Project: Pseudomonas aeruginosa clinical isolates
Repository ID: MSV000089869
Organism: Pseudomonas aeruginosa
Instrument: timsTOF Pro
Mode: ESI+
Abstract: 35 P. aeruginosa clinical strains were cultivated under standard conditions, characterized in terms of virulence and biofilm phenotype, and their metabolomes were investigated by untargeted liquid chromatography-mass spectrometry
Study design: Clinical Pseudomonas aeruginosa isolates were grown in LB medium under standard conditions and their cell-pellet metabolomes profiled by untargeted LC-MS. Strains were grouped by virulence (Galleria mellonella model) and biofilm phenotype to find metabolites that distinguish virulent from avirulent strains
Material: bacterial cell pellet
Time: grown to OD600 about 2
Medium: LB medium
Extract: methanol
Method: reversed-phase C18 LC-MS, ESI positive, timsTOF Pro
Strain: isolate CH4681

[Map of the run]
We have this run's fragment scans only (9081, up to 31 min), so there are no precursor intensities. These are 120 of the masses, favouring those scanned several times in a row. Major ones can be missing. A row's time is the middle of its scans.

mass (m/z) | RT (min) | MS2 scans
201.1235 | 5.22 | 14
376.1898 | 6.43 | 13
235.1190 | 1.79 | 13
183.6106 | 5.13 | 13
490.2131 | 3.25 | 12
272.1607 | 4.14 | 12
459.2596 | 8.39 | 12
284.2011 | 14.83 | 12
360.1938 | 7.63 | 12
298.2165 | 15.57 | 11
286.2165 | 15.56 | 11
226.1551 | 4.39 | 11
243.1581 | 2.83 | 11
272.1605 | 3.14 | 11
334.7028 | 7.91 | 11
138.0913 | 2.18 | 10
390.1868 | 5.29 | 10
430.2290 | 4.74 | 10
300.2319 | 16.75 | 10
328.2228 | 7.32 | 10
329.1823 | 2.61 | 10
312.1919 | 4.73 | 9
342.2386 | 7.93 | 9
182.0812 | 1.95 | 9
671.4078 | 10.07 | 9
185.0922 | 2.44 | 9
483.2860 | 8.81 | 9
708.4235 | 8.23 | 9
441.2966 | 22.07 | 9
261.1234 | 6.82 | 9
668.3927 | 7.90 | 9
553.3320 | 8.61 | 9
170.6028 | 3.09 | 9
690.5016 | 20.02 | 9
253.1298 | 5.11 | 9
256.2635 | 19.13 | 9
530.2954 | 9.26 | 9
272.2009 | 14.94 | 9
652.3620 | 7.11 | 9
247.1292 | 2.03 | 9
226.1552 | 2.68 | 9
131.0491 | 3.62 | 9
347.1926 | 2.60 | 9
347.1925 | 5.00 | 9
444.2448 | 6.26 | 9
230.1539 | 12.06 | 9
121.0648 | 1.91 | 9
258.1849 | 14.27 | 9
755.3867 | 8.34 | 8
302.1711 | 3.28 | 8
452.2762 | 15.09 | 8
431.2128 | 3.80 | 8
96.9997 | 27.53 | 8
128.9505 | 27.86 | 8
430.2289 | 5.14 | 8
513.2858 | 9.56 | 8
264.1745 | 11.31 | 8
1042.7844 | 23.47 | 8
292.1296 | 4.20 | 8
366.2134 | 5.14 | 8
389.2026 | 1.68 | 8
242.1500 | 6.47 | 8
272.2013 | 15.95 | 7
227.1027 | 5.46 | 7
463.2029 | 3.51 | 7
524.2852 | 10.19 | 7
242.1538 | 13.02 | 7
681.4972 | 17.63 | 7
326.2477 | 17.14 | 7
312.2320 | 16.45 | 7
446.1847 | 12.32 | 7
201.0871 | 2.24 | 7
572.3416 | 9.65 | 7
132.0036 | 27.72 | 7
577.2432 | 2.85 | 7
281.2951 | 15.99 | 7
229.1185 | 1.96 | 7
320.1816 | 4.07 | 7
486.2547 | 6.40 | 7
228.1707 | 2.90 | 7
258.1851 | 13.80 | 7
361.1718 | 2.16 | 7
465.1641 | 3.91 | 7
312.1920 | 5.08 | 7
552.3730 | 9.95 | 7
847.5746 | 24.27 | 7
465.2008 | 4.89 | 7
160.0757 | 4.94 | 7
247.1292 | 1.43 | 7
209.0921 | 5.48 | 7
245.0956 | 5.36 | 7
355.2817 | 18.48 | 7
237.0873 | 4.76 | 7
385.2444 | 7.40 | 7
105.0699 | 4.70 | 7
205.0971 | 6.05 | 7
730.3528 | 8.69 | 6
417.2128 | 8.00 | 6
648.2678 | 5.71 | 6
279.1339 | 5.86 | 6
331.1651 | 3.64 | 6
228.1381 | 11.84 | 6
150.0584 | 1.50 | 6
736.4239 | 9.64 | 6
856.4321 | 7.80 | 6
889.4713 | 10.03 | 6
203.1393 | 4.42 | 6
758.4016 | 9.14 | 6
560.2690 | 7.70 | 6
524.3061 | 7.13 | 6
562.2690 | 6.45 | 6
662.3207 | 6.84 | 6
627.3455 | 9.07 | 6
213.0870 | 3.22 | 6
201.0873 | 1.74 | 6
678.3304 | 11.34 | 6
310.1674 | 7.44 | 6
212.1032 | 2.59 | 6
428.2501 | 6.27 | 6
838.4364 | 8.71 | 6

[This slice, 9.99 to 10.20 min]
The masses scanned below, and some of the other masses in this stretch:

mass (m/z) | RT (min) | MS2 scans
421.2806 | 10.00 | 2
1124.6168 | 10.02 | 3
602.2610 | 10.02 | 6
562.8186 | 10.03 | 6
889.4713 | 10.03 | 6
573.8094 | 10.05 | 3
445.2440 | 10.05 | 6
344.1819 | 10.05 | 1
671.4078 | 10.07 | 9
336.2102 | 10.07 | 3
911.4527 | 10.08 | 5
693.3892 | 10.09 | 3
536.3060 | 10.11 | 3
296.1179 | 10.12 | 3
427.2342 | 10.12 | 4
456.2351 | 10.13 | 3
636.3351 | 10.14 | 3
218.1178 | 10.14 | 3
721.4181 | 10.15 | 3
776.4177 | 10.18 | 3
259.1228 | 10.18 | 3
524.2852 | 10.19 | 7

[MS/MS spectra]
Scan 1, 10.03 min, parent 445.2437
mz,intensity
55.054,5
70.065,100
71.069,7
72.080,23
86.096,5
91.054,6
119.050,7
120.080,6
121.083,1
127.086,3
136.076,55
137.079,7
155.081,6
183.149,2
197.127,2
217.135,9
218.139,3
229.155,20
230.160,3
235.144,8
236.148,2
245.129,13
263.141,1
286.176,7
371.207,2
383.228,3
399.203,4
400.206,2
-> Low-mass fragments fit 136.076 C8H10NO+, 120.080 C8H10N+, 91.054 C7H7+, 86.096 C5H12N+, 72.080 C4H10N+, 70.065 C4H8N+. Possible markers: 136.076 (tyrosine immonium), 70.065 (proline immonium). No confident formula. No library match.

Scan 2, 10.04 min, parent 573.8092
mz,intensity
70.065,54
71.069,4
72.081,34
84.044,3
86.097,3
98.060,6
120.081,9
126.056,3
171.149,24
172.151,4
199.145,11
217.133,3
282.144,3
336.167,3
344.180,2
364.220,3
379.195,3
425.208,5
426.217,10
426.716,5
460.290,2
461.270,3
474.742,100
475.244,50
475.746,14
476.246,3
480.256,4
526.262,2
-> Low-mass fragments fit 171.149 C9H19N2O+, 120.081 C8H10N+, 98.060 C5H8NO+, 72.081 C4H10N+, 70.065 C4H8N+. Possible markers: 70.065 (proline immonium). No confident formula. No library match.

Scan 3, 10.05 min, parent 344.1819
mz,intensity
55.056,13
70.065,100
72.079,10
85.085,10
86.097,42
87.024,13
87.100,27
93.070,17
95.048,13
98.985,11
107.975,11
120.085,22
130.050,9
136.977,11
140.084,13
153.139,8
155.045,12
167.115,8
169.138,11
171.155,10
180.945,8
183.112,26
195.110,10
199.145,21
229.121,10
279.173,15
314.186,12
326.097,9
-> Ion formula probably C15H26N3O6+. This scan alone may not settle the call. Estimated probability 0.87.
Ranked candidates for C15H25N3O6 [M+H]+: 8% Pro-Asp-Ile, CCC(C)C(NC(=O)C(CC(=O)O)NC(=O)C1CCCN1)C(=O)O; 8% Val-Pro-Glu, CC(C)C(N)C(=O)N1CCCC1C(=O)NC(CCC(=O)O)C(=O)O; 84% none of these
Peaks: 70.065 C4H8N+; 86.097 C5H12N+; 93.070 C7H9+; 95.048 C4H5N3+•; 130.050 C5H8NO3+; 153.139 C9H17N2+; 155.045 C6H7N2O3+; 183.112 C9H15N2O2+; 229.121 C13H15N3O+•

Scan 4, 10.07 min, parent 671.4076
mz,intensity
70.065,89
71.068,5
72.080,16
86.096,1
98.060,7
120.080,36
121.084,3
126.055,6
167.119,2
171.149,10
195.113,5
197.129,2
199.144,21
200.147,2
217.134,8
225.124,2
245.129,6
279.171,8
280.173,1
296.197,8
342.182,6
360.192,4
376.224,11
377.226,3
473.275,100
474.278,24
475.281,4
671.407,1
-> Low-mass fragments fit 171.149 C9H19N2O+, 126.055 C6H8NO2+, 120.080 C8H10N+, 98.060 C5H8NO+, 72.080 C4H10N+, 70.065 C4H8N+. Possible markers: 120.080 (phenylalanine immonium), 70.065 (proline immonium). No confident formula. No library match.

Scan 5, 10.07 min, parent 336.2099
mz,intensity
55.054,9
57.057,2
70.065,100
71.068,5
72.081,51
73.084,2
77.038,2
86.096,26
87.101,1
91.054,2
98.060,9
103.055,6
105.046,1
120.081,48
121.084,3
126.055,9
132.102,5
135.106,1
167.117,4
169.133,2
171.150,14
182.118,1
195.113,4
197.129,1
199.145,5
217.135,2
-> Low-mass fragments fit 171.150 C9H19N2O+, 132.102 C6H14NO2+, 126.055 C6H8NO2+, 120.081 C8H10N+, 103.055 C8H7+, 98.060 C5H8NO+, 86.096 C5H12N+, 72.081 C4H10N+, 70.065 C4H8N+, 55.054 C4H7+. Possible markers: 120.081 (phenylalanine immonium), 86.096 (leucine or isoleucine immonium), 70.065 (proline immonium). Tentative formulas, best first: C18H30N3OS+ 0.18. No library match.

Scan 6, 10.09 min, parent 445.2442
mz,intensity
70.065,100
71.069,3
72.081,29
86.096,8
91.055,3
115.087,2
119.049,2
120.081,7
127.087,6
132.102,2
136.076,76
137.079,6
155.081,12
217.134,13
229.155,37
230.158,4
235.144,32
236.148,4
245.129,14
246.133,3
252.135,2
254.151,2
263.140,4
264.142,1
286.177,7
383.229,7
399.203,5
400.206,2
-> Low-mass fragments fit 155.081 C7H11N2O2+, 136.076 C8H10NO+, 127.087 C6H11N2O+, 120.081 C8H10N+, 86.096 C5H12N+, 72.081 C4H10N+, 70.065 C4H8N+. Possible markers: 136.076 (tyrosine immonium), 70.065 (proline immonium). Tentative formulas, best first: C23H33N4O5+ 0.45. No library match.

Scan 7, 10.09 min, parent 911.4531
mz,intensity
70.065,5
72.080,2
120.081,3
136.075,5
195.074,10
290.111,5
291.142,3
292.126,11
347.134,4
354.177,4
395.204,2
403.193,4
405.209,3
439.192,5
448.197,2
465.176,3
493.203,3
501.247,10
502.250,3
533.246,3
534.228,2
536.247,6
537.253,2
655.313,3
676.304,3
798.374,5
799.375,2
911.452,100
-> Low-mass fragments fit 120.081 C8H10N+, 70.065 C4H8N+. Possible markers: 120.081 (phenylalanine immonium), 70.065 (proline immonium). No confident formula. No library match.

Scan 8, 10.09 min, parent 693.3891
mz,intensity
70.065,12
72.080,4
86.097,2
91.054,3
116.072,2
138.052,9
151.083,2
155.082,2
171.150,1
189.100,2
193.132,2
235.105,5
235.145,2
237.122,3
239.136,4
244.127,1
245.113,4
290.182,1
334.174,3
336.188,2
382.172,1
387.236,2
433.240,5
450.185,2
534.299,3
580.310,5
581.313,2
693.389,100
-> Low-mass fragments fit 91.054 C7H7+, 86.097 C5H12N+, 72.080 C4H10N+, 70.065 C4H8N+. Possible markers: 91.054 (benzyl or tropylium), 70.065 (proline immonium). No confident formula. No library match.

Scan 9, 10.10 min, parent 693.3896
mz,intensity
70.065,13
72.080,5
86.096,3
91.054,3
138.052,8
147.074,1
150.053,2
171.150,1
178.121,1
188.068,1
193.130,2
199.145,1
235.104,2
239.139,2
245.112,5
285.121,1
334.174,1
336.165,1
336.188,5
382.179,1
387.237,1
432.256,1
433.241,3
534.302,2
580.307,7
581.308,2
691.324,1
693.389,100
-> Low-mass fragments fit 91.054 C7H7+, 72.080 C4H10N+, 70.065 C4H8N+. Possible markers: 91.054 (benzyl or tropylium), 70.065 (proline immonium). No confident formula. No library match.

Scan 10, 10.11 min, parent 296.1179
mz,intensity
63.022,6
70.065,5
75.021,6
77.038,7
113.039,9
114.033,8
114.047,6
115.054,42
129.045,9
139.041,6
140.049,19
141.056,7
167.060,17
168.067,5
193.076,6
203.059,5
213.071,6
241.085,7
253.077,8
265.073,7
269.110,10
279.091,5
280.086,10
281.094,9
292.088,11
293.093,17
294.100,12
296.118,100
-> Ion C20H14N3+, likely [M+H]+ of C20H13N3; structure open. This scan alone may not settle the call. Estimated probability 0.73.
Ranked candidates for C20H13N3 [M+H]+: 12% 1-(quinolin-4-yl)-b-carboline, c1ccc2c(-c3nccc4c3[nH]c3ccccc34)ccnc2c1; 8% 1-quinolin-5-yl-9H-pyrido[3,4-b]indole, c1cc(-c2nccc3c2[nH]c2ccccc23)c2cccnc2c1; 8% Komarovinine, c1cnc2ccc(-c3nccc4c3[nH]c3ccccc34)cc2c1; 4% 1-(Quinolin-8-yl)-9H-pyrido[3,4-b]indole, c1cnc2c(-c3nccc4c3[nH]c3ccccc34)cccc2c1; 68% none of these
Peaks: 63.022 C5H3+; 77.038 C6H5+; 113.039 C9H5+; 114.047 C9H6+•; 115.054 C9H7+; 129.045 C8H5N2+; 140.049 C10H6N+; 167.060 C11H7N2+; 193.076 C13H9N2+; 279.091 C20H11N2+ (loss of NH3); 280.086 C19H10N3+ (loss of CH4); 281.094 C19H11N3+•; 296.118 C20H14N3+ (precursor)

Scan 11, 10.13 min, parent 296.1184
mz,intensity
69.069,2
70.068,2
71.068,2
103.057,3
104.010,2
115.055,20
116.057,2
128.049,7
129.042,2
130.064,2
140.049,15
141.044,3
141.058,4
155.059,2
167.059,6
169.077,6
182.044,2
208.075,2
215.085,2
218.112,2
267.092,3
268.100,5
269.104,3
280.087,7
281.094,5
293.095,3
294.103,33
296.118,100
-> Ion C20H14N3+, likely [M+H]+ of C20H13N3; structure open. Estimated probability 0.94. Class: Harmala alkaloids.
Peaks: 115.055 C9H7+; 128.049 C9H6N+; 140.049 C10H6N+; 141.044 C9H5N2+; 141.058 C10H7N+•; 167.059 C11H7N2+; 169.077 C11H9N2+; 215.085 C17H11+ (loss of C3H3N3); 267.092 C19H11N2+ (loss of CH3N); 268.100 C19H12N2+•; 280.087 C19H10N3+ (loss of CH4); 296.118 C20H14N3+ (precursor)

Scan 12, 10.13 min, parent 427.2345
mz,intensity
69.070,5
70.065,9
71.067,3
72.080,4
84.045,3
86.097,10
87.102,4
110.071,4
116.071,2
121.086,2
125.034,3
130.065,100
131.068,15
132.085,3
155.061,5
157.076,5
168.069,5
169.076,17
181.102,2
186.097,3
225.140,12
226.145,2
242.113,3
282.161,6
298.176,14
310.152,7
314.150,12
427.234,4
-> Ion formula probably C23H31N4O4+. Estimated probability 0.51.
Peaks: 69.070 C5H9+; 70.065 C4H8N+; 86.097 C5H12N+; 130.065 C9H8N+; 157.076 C10H9N2+; 169.076 C11H9N2+; 282.161 C17H20N3O+; 298.176 C14H24N3O4+; 314.150 C17H20N3O3+; 427.234 C23H31N4O4+ (precursor)

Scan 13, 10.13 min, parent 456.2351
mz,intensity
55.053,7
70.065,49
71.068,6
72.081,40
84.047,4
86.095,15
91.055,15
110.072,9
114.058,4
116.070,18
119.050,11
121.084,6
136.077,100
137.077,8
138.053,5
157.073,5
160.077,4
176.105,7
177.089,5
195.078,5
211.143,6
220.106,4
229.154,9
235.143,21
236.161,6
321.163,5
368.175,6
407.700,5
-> Low-mass fragments fit 72.081 C4H10N+, 70.065 C4H8N+. Possible markers: 70.065 (proline immonium). No confident formula. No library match.

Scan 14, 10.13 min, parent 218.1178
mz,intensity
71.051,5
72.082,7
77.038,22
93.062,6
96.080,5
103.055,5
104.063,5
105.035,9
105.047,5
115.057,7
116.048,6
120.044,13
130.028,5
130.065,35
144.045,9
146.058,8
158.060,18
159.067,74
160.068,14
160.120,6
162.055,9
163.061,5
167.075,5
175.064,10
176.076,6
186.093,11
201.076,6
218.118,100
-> Ion C13H16NO2+, likely [M+H]+ of C13H15NO2; structure open. This scan alone may not settle the call. Estimated probability 0.71.
Ranked candidates for C13H15NO2 [M+H]+: 18% 3-butyl-4-hydroxyquinolin-2(1H)-one, CCCCc1c(O)c2ccccc2[nH]c1=O; 82% none of these
Peaks: 77.038 C6H5+; 96.080 C6H10N+; 103.055 C8H7+; 120.044 C7H6NO+ (loss of C6H10O); 130.065 C9H8N+ (loss of C4H8O2); 144.045 C9H6NO+ (loss of C4H10O); 158.060 C10H8NO+ (loss of C3H8O); 159.067 C10H9NO+•; 162.055 C9H8NO2+ (loss of C4H8); 218.118 C13H16NO2+ (precursor)

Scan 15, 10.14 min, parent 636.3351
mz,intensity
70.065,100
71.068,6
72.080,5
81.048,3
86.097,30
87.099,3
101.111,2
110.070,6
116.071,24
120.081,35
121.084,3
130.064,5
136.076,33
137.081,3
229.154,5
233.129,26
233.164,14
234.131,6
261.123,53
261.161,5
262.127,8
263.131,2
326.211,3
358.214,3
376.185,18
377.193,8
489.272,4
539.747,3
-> Low-mass fragments fit 136.076 C8H10NO+, 120.081 C8H10N+, 116.071 C5H10NO2+, 86.097 C5H12N+, 70.065 C4H8N+. Possible markers: 136.076 (tyrosine immonium), 120.081 (phenylalanine immonium), 86.097 (leucine or isoleucine immonium). No confident formula. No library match.

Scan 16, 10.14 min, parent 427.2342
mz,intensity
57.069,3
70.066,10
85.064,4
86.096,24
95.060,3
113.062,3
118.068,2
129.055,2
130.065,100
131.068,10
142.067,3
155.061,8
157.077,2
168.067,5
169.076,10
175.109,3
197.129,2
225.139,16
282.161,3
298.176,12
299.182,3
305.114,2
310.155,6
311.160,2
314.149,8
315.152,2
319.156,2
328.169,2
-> Ion formula probably C23H31N4O4+. Estimated probability 0.51.
Peaks: 70.066 C4H8N+; 86.096 C5H12N+; 130.065 C9H8N+; 169.076 C11H9N2+; 225.139 C15H17N2+; 298.176 C14H24N3O4+; 310.155 C18H20N3O2+

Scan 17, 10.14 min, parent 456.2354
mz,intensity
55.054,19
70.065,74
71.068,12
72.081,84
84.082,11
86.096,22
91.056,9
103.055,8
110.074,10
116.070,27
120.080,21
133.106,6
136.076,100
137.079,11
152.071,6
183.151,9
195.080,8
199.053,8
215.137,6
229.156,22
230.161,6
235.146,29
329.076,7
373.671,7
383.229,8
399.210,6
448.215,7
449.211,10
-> Low-mass fragments fit 136.076 C8H10NO+, 120.080 C8H10N+, 116.070 C5H10NO2+, 86.096 C5H12N+, 72.081 C4H10N+, 70.065 C4H8N+, 55.054 C4H7+. Possible markers: 136.076 (tyrosine immonium), 120.080 (phenylalanine immonium), 86.096 (leucine or isoleucine immonium). No confident formula. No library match.

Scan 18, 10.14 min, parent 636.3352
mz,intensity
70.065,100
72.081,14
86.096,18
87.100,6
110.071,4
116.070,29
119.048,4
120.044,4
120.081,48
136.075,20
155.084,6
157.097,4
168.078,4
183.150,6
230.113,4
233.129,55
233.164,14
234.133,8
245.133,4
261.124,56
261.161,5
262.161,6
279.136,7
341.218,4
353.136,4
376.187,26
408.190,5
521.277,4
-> Low-mass fragments fit 136.075 C8H10NO+, 120.081 C8H10N+, 116.070 C5H10NO2+, 86.096 C5H12N+, 72.081 C4H10N+, 70.065 C4H8N+. Possible markers: 136.075 (tyrosine immonium), 120.081 (phenylalanine immonium), 86.096 (leucine or isoleucine immonium). No confident formula. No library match.

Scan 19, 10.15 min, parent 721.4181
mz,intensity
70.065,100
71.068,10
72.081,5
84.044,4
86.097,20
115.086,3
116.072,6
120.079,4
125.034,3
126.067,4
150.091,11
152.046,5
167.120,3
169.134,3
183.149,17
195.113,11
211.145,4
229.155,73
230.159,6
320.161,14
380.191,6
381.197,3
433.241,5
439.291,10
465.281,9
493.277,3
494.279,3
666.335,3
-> Low-mass fragments fit 150.091 C9H12NO+, 86.097 C5H12N+, 70.065 C4H8N+. Possible markers: 86.097 (leucine or isoleucine immonium), 70.065 (proline immonium). No confident formula. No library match.

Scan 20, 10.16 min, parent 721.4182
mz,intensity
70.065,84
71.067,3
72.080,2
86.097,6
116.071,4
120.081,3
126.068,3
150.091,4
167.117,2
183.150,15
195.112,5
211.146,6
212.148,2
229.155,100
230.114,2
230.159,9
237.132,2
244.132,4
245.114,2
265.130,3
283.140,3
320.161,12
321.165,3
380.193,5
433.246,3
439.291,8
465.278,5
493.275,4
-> Low-mass fragments fit 86.097 C5H12N+, 70.065 C4H8N+. Possible markers: 70.065 (proline immonium). No confident formula. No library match.

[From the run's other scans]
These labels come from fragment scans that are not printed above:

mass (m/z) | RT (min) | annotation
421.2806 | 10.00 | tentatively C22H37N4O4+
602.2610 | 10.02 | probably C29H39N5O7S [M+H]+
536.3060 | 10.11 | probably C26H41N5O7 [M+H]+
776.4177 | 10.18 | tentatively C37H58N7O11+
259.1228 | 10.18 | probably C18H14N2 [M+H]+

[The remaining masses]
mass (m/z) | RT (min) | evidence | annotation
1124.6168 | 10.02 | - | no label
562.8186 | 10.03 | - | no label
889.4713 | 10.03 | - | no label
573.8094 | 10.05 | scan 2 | no label
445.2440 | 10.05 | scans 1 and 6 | no label
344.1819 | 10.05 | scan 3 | tentatively C15H26N3O6+
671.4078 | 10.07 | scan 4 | no label
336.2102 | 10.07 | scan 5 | no label
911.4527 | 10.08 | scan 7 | no label
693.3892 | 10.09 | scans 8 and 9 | no label
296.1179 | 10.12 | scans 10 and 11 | probably C20H13N3 [M+H]+
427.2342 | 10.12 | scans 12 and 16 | tentatively C23H31N4O4+
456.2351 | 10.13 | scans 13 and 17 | no label
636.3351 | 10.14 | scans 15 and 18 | no label
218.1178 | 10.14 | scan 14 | probably C13H15NO2 [M+H]+
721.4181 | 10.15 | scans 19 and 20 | no label
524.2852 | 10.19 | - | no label